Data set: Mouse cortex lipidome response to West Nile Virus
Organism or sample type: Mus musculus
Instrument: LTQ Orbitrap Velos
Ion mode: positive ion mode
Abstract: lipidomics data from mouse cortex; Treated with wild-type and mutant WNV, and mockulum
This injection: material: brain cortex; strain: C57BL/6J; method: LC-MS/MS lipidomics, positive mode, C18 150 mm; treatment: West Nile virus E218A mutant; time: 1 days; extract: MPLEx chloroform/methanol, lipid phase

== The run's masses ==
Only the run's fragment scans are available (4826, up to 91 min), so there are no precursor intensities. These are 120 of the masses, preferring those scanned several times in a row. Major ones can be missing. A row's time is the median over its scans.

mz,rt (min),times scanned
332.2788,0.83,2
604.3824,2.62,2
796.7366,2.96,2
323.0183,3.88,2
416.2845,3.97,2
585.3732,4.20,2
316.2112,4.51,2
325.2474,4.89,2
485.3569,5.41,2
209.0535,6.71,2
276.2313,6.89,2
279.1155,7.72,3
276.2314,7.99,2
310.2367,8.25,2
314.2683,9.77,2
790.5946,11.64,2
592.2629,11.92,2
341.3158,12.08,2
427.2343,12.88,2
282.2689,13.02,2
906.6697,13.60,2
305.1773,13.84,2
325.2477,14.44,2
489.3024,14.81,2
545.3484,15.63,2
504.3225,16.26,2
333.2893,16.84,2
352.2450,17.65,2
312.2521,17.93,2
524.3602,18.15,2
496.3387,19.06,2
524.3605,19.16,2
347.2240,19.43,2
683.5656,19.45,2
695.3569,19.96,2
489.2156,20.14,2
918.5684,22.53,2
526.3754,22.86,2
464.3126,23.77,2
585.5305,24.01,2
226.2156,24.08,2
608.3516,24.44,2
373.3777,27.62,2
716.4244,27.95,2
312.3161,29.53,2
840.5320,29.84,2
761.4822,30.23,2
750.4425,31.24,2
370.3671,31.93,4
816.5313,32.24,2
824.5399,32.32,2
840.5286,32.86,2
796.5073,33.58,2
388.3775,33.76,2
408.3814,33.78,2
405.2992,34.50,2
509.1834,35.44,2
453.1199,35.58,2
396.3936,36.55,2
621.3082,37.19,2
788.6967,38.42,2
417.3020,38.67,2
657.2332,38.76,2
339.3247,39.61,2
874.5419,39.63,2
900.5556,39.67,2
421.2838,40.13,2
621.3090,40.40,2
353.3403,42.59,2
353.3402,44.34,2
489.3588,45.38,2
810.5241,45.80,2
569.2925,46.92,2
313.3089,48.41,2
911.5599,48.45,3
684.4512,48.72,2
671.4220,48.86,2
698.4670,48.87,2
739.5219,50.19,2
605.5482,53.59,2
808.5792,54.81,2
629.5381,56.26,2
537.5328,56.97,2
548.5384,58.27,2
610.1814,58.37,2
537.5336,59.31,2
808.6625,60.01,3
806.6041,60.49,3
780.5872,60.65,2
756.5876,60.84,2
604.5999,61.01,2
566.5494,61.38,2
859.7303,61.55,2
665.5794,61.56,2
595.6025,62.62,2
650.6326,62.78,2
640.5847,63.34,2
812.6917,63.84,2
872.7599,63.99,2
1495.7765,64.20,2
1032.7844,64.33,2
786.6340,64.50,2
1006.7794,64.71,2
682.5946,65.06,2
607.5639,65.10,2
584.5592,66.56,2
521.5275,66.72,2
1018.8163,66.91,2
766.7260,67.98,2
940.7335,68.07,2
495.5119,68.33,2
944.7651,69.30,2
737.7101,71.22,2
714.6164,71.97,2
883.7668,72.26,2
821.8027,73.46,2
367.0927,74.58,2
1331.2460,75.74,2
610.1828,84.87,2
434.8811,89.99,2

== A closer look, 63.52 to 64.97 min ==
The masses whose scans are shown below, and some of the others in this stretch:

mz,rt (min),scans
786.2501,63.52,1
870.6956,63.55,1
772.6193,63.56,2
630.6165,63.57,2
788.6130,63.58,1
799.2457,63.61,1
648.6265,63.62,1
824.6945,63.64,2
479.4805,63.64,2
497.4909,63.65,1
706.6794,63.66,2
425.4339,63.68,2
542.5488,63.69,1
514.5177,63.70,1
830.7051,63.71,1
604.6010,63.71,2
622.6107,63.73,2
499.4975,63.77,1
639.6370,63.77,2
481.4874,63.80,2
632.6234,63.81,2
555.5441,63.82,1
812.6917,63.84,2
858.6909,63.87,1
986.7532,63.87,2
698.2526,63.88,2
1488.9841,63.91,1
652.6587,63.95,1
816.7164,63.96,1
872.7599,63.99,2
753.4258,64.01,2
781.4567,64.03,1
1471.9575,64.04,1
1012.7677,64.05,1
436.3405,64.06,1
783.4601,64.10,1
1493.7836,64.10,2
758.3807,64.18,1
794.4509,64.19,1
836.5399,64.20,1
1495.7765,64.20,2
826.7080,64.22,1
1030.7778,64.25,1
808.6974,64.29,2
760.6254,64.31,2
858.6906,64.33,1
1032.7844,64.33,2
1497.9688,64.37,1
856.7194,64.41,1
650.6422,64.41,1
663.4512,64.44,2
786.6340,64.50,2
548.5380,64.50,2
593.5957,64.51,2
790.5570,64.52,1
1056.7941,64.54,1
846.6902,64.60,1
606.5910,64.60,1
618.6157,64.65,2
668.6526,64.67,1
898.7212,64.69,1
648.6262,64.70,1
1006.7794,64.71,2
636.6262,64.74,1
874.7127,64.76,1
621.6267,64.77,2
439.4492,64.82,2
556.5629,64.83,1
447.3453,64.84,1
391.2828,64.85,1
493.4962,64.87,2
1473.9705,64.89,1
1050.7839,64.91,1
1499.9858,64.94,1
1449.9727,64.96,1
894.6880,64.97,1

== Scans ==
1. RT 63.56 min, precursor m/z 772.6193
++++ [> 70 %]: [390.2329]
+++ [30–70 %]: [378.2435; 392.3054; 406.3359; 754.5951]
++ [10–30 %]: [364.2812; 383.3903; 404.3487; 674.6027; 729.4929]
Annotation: Composition C44H87NO7P+; not identified further. This scan alone may not settle the call.

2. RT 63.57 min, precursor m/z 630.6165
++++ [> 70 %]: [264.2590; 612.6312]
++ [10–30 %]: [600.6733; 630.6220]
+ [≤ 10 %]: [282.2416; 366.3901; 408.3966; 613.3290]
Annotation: Composition C42H80NO2+; not identified further. This scan alone may not settle the call. Much of the strong signal is not assigned to this ion.

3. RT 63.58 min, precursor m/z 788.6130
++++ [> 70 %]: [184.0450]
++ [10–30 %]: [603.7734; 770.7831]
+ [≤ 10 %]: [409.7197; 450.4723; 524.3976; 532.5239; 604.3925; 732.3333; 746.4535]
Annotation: Best ion formula, uncertain: C44H87NO8P+.

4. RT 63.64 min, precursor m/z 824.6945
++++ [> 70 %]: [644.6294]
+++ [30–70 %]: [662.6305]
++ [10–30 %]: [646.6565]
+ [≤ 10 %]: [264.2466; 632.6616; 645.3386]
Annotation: Composition C49H94NO8+; not identified further. This scan alone may not settle the call.

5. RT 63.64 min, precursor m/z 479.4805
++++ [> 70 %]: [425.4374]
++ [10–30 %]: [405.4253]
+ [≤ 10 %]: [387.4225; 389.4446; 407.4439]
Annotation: Best ion formula, uncertain: C32H63O2+. This scan alone may not settle the call.

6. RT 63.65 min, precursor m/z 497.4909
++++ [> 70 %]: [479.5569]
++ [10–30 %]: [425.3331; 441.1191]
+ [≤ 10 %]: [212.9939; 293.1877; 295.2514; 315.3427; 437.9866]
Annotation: Best ion formula, uncertain: C32H65O3+. This scan alone may not settle the call. Much of the strong signal is not assigned to this ion.

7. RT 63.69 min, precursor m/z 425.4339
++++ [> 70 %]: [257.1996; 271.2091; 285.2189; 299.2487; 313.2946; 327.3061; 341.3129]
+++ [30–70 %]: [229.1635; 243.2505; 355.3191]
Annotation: Best ion formula, uncertain: C28H57O2+. Much of the strong signal is not assigned to this ion.

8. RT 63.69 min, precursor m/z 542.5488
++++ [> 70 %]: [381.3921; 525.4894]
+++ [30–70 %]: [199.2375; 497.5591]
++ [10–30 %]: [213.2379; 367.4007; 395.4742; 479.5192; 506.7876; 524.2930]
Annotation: Best ion formula, uncertain: C34H72NO3+. This scan alone may not settle the call. Much of the strong signal is not assigned to this ion.

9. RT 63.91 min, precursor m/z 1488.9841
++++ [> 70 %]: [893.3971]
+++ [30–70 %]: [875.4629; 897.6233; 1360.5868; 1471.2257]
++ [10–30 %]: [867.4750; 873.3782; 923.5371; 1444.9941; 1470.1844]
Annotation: Best ion formula, uncertain: C83H144NO17P2+. Much of the strong signal is not assigned to this ion.

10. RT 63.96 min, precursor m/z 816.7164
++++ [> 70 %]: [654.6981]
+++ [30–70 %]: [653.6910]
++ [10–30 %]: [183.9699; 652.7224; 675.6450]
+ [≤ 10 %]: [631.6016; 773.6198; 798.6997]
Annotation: Best ion formula, uncertain: C48H96NO8+. What was isolated is the M+2 isotope of that ion.

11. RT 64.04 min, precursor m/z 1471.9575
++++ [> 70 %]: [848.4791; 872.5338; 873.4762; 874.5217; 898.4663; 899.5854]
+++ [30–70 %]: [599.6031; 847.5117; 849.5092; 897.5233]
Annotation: Best ion formula, uncertain: C81H142NaO17P2+. This scan alone may not settle the call. Much of the strong signal is not assigned to this ion.

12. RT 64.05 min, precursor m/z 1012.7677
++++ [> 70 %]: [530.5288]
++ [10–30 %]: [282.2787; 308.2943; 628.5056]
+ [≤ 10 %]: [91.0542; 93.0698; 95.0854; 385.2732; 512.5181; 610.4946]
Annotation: Low-mass fragments fit 95.0854 C7H11+, 91.0542 C7H7+.

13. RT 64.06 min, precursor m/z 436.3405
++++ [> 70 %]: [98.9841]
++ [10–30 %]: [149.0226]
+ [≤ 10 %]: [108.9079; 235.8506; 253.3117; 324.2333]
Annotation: Best ion formula, uncertain: C26H46NO4+. This scan alone may not settle the call. Much of the strong signal is not assigned to this ion.

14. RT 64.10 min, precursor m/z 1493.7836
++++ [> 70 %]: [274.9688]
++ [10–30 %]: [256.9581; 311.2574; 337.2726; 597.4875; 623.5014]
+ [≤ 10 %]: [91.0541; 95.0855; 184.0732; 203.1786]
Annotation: Low-mass fragments fit 95.0855 C7H11+, 91.0541 C7H7+.

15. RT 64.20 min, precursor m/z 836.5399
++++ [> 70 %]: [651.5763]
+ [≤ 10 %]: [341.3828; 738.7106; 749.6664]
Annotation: Best ion formula, uncertain: C46H79NO10P+. This scan alone may not settle the call.

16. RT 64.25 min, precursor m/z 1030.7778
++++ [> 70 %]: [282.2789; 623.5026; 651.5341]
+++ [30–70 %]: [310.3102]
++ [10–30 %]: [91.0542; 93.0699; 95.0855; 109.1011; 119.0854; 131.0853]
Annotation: Best ion formula, uncertain: C61H109NO9P+. This scan alone may not settle the call. Confidence 0.70.
Possible structures for C61H108NO9P [M+H]+ (probability): 0.06 CCC=CCC=CCC=CCCCCCCCCCC(=O)OCC(COP(=O)(O)OCCNC(=O)CCCCCCCCCCCCCCC)OC(=O)CCCCCCCCCC=CCC=CCC=CCC | 0.03 CCC=CCC=CCC=CCC=CCC=CCC=CCCCCCCCCCCCCCCCCC(=O)OCC(COP(=O)(O)OCCNC(=O)CCCCCCCCCCCCCCC)OC(=O)CCC | 0.03 CCC=CCC=CCC=CCCCCCCCCCC(=O)OC(COC(=O)CCCCCCC=CCC=CCC=CCCCCC)COP(=O)(O)OCCNC(=O)CCCCCCCCCCCCCCC | 0.88 other
Peak assignments: 91.0542 C7H7+ | 93.0699 C7H9+ | 95.0855 C7H11+ | 109.1011 C8H13+ | 119.0854 C9H11+ | 131.0853 C10H11+ | 282.2789 C18H36NO+ | 310.3102 C20H40NO+

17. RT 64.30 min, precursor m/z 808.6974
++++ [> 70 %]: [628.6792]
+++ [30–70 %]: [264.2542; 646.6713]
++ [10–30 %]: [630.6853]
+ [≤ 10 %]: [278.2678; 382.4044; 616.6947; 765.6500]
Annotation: Composition C49H94NO7+; not identified further. This scan alone may not settle the call.

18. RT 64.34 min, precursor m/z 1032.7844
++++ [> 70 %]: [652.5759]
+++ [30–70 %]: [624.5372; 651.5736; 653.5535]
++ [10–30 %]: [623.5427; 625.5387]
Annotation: Best ion formula, uncertain: C61H109NO9P+. What was isolated is the M+2 isotope of that ion. Confidence 0.67.

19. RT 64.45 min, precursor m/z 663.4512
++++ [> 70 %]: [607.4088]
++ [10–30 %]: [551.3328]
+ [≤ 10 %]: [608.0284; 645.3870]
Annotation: Composition C42H64O4P+; not identified further. This scan alone may not settle the call.

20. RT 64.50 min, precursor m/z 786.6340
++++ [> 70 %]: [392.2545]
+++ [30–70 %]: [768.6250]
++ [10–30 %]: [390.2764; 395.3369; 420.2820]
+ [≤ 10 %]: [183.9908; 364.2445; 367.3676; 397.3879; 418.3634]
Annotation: Tentatively the lipid PE O-40:2 (C45H88NO7P, [M+H]+). This scan alone may not settle the call. Confidence 0.53.
Peak assignments: 390.2764 C20H41NO4P+ | 392.2545 C19H39NO5P+ | 768.6250 C45H87NO6P+

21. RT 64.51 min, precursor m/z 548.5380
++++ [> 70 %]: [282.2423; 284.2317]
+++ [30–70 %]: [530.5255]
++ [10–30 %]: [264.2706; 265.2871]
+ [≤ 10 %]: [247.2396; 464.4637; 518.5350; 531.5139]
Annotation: Composition C36H70NO2+; not identified further. This scan alone may not settle the call.

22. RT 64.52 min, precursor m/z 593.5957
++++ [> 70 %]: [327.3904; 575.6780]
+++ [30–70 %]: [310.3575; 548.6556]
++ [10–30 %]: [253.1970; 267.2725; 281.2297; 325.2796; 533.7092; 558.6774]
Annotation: Composition C38H77N2O2+; not identified further. This scan alone may not settle the call.

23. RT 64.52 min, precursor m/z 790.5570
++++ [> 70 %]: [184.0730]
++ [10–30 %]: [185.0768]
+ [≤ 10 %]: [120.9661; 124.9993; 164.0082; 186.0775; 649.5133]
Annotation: Tentatively the lipid PS 36:1 (C42H80NO10P, [M+H]+). This spectrum alone may not be enough to confirm it. Confidence 0.57.
Peak assignments: 184.0730 C5H15NO4P+ | 649.5133 C36H74O7P+

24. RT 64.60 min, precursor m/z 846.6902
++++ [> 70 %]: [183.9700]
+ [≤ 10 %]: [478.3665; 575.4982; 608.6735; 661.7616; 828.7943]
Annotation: Best ion formula, uncertain: C48H97NO8P+. This scan alone may not settle the call. Much of the strong signal is not assigned to this ion.

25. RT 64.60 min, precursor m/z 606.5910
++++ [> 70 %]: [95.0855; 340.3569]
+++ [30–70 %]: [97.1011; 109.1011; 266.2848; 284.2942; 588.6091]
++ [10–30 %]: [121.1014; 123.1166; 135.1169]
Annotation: Low-mass fragments fit 135.1169 C10H15+, 123.1166 C9H15+, 121.1014 C9H13+, 109.1011 C8H13+, 97.1011 C7H13+, 95.0855 C7H11+.

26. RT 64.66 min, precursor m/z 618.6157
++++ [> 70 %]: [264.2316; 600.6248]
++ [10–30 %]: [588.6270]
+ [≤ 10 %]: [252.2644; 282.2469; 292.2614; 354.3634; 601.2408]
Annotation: Composition C41H80NO2+; not identified further. This scan alone may not settle the call. Much of the strong signal is not assigned to this ion.

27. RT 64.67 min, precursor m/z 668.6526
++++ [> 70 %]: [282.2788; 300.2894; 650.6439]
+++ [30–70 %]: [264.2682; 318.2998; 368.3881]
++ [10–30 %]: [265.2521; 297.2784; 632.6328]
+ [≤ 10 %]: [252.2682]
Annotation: Likely the lipid Cer 42:0;O3 (C42H85NO4, [M+H]+). Confidence 0.73.
Peak assignments: 252.2682 C17H34N+ | 264.2682 C18H34N+ | 265.2521 C18H33O+ | 282.2788 C18H36NO+ | 297.2784 C19H37O2+ | 300.2894 C18H38NO2+ | 318.2998 C18H40NO3+ | 368.3881 C24H50NO+ | 632.6328 C42H82NO2+ | 650.6439 C42H84NO3+

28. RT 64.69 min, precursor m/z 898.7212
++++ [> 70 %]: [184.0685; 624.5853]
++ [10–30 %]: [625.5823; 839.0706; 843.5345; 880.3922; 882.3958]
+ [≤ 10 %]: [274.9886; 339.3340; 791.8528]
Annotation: Likely the lipid PC 44:2 (C52H100NO8P, [M+H]+).

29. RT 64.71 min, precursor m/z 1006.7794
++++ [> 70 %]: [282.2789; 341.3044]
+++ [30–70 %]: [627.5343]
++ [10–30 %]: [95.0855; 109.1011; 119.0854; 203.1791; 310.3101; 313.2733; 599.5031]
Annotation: Best ion formula, uncertain: C59H109NO9P+. Confidence 0.68.
Possible structures for C59H108NO9P [M+H]+ (probability): 0.25 CCCCCC=CCC=CCC=CCC=CCCCC(=O)OC(COC(=O)CCCCCCCCCCCCCCCCC)COP(=O)(O)OCCNC(=O)CCCCCCCCCCCCCCC | 0.20 CCCCCC=CCC=CCC=CCC=CCCCC(=O)OCC(COP(=O)(O)OCCNC(=O)CCCCCCCCCCCCCCC)OC(=O)CCCCCCCCCCCCCCCCC | 0.55 other
Peak assignments: 95.0855 C7H11+ | 109.1011 C8H13+ | 119.0854 C9H11+ | 203.1791 C15H23+ | 282.2789 C18H36NO+ | 310.3101 C20H40NO+ | 313.2733 C19H37O3+ | 341.3044 C21H41O3+ | 599.5031 C39H67O4+ | 627.5343 C41H71O4+

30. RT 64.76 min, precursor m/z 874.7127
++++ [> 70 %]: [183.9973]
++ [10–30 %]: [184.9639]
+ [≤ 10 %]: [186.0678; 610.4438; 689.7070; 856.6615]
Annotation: Best ion formula, uncertain: C50H99NO8P+. What was isolated is the M+2 isotope of that ion.

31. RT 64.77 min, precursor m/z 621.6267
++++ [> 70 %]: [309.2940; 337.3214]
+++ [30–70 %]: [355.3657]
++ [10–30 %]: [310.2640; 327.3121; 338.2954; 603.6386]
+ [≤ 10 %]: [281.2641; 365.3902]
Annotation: Composition C40H81N2O2+; not identified further. This scan alone may not settle the call.

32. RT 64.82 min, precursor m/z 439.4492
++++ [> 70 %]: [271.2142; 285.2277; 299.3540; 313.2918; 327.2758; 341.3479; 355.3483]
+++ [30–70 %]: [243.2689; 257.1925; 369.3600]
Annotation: Best ion formula, uncertain: C29H59O2+. Much of the strong signal is not assigned to this ion.

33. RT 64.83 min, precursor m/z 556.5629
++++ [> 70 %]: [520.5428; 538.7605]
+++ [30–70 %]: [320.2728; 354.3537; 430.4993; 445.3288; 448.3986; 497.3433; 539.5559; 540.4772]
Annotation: Best ion formula, uncertain: C35H74NO3+. This scan alone may not settle the call.

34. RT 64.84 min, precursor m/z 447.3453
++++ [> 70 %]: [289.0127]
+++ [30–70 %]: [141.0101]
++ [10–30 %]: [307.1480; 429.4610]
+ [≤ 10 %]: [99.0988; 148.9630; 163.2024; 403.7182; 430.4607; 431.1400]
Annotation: Best ion formula, uncertain: C28H47O4+. This scan alone may not settle the call. Much of the strong signal is not assigned to this ion.

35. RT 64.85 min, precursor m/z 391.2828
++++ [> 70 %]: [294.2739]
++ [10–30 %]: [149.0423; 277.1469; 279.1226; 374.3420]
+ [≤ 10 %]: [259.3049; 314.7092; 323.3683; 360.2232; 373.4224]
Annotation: Best ion formula, uncertain: C24H39O4+. This scan alone may not settle the call. Much of the strong signal is not assigned to this ion.

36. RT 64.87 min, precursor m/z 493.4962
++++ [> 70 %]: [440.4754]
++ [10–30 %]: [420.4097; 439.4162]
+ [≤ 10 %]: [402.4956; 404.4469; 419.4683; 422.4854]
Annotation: Best ion formula, uncertain: C33H65O2+. This ion alone may not settle the call. Much of the strong signal is not assigned to this ion.

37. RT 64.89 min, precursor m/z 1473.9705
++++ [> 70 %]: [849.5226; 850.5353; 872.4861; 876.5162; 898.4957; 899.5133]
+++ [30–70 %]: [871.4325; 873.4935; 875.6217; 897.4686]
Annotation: Best ion formula, uncertain: C81H144NaO17P2+. This scan alone may not settle the call. Much of the strong signal is not assigned to this ion.

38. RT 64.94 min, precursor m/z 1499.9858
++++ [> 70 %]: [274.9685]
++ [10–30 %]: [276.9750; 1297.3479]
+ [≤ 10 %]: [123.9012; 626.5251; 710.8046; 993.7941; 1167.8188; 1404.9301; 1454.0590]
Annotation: Best ion formula, uncertain: C83H146NaO17P2+. Confidence 0.74.
Peak assignments: 274.9685 C3H10NaO9P2+

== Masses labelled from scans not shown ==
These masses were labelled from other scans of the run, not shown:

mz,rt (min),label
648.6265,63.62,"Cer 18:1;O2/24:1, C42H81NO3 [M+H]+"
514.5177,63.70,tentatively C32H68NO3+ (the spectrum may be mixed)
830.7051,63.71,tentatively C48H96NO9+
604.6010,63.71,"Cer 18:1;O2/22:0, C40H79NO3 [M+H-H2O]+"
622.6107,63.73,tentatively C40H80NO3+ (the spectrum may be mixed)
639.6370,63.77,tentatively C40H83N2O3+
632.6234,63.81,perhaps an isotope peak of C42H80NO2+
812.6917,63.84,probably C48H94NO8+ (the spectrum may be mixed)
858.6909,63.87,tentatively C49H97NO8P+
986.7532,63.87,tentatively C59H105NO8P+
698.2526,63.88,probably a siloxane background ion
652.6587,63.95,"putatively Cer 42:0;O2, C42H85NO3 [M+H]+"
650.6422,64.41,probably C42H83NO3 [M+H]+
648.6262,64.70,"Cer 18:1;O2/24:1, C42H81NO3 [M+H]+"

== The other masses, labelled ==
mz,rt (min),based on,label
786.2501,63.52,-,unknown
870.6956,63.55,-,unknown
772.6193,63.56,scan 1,probably C44H87NO7P+
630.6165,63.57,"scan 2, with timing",probably [M+H-H2O]+ of the molecule that gives 648.6265 (Cer 18:1;O2/24:1)
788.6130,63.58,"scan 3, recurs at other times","tentatively C44H87NO8P+ (perhaps background, or a peak's tail)"
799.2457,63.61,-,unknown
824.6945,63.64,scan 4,probably C49H94NO8+
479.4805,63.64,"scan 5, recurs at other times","tentatively C32H63O2+ (perhaps background, or a peak's tail)"
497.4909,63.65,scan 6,tentatively C32H65O3+ (the spectrum may be mixed)
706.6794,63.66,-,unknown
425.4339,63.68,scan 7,tentatively C28H57O2+ (the spectrum may be mixed)
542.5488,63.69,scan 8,tentatively C34H72NO3+ (the spectrum may be mixed)
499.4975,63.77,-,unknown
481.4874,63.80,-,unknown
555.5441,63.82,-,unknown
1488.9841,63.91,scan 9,tentatively C83H144NO17P2+ (the spectrum may be mixed)
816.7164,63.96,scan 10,perhaps an isotope peak of C48H96NO8+
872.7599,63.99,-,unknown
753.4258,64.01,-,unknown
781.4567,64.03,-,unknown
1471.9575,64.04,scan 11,tentatively C81H142NaO17P2+ (the spectrum may be mixed)
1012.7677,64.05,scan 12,unknown
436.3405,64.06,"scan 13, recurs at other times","tentatively C26H46NO4+ (the spectrum may be mixed) (perhaps background, or a peak's tail)"
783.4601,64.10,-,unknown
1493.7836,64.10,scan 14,unknown
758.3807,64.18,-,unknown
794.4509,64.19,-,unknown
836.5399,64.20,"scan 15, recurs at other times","tentatively C46H79NO10P+ (perhaps background, or a peak's tail)"
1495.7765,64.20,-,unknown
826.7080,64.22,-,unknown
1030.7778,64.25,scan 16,tentatively C61H109NO9P+
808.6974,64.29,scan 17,probably C49H94NO7+
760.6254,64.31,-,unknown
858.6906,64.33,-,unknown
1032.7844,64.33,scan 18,perhaps an isotope peak of C61H109NO9P+
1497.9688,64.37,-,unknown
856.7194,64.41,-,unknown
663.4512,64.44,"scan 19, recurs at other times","probably C42H64O4P+ (perhaps background, or a peak's tail)"
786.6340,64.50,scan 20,"tentatively PE O-40:2, C45H88NO7P [M+H]+"
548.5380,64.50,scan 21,probably C36H70NO2+
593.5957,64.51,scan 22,probably C38H77N2O2+
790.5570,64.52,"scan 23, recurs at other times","tentatively PS 36:1, C42H80NO10P [M+H]+ (perhaps background, or a peak's tail)"
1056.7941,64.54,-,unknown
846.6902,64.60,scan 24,tentatively C48H97NO8P+ (the spectrum may be mixed)
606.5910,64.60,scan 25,unknown
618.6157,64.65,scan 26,probably C41H80NO2+ (the spectrum may be mixed)
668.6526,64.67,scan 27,"likely Cer 42:0;O3, C42H85NO4 [M+H]+"
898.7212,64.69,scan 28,"likely PC 44:2, C52H100NO8P [M+H]+"
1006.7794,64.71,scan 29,tentatively C59H109NO9P+
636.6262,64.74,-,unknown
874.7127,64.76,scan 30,perhaps an isotope peak of C50H99NO8P+
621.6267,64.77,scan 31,probably C40H81N2O2+
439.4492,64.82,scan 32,tentatively C29H59O2+ (the spectrum may be mixed)
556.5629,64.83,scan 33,tentatively C35H74NO3+
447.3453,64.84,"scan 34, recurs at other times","tentatively C28H47O4+ (the spectrum may be mixed) (perhaps background, or a peak's tail)"
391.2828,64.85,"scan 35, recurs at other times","tentatively C24H39O4+ (the spectrum may be mixed) (perhaps background, or a peak's tail)"
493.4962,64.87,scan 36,tentatively C33H65O2+ (the spectrum may be mixed)
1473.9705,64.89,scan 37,tentatively C81H144NaO17P2+ (the spectrum may be mixed)
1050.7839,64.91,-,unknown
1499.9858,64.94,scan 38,tentatively C83H146NaO17P2+
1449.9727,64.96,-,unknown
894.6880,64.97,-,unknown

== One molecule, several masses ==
- At 63.62 min, 2 masses probably come from one molecule, Cer 18:1;O2/24:1 (C42H81NO3): 648.6265 [M+H]+ and 630.6165 [M+H-H2O]+.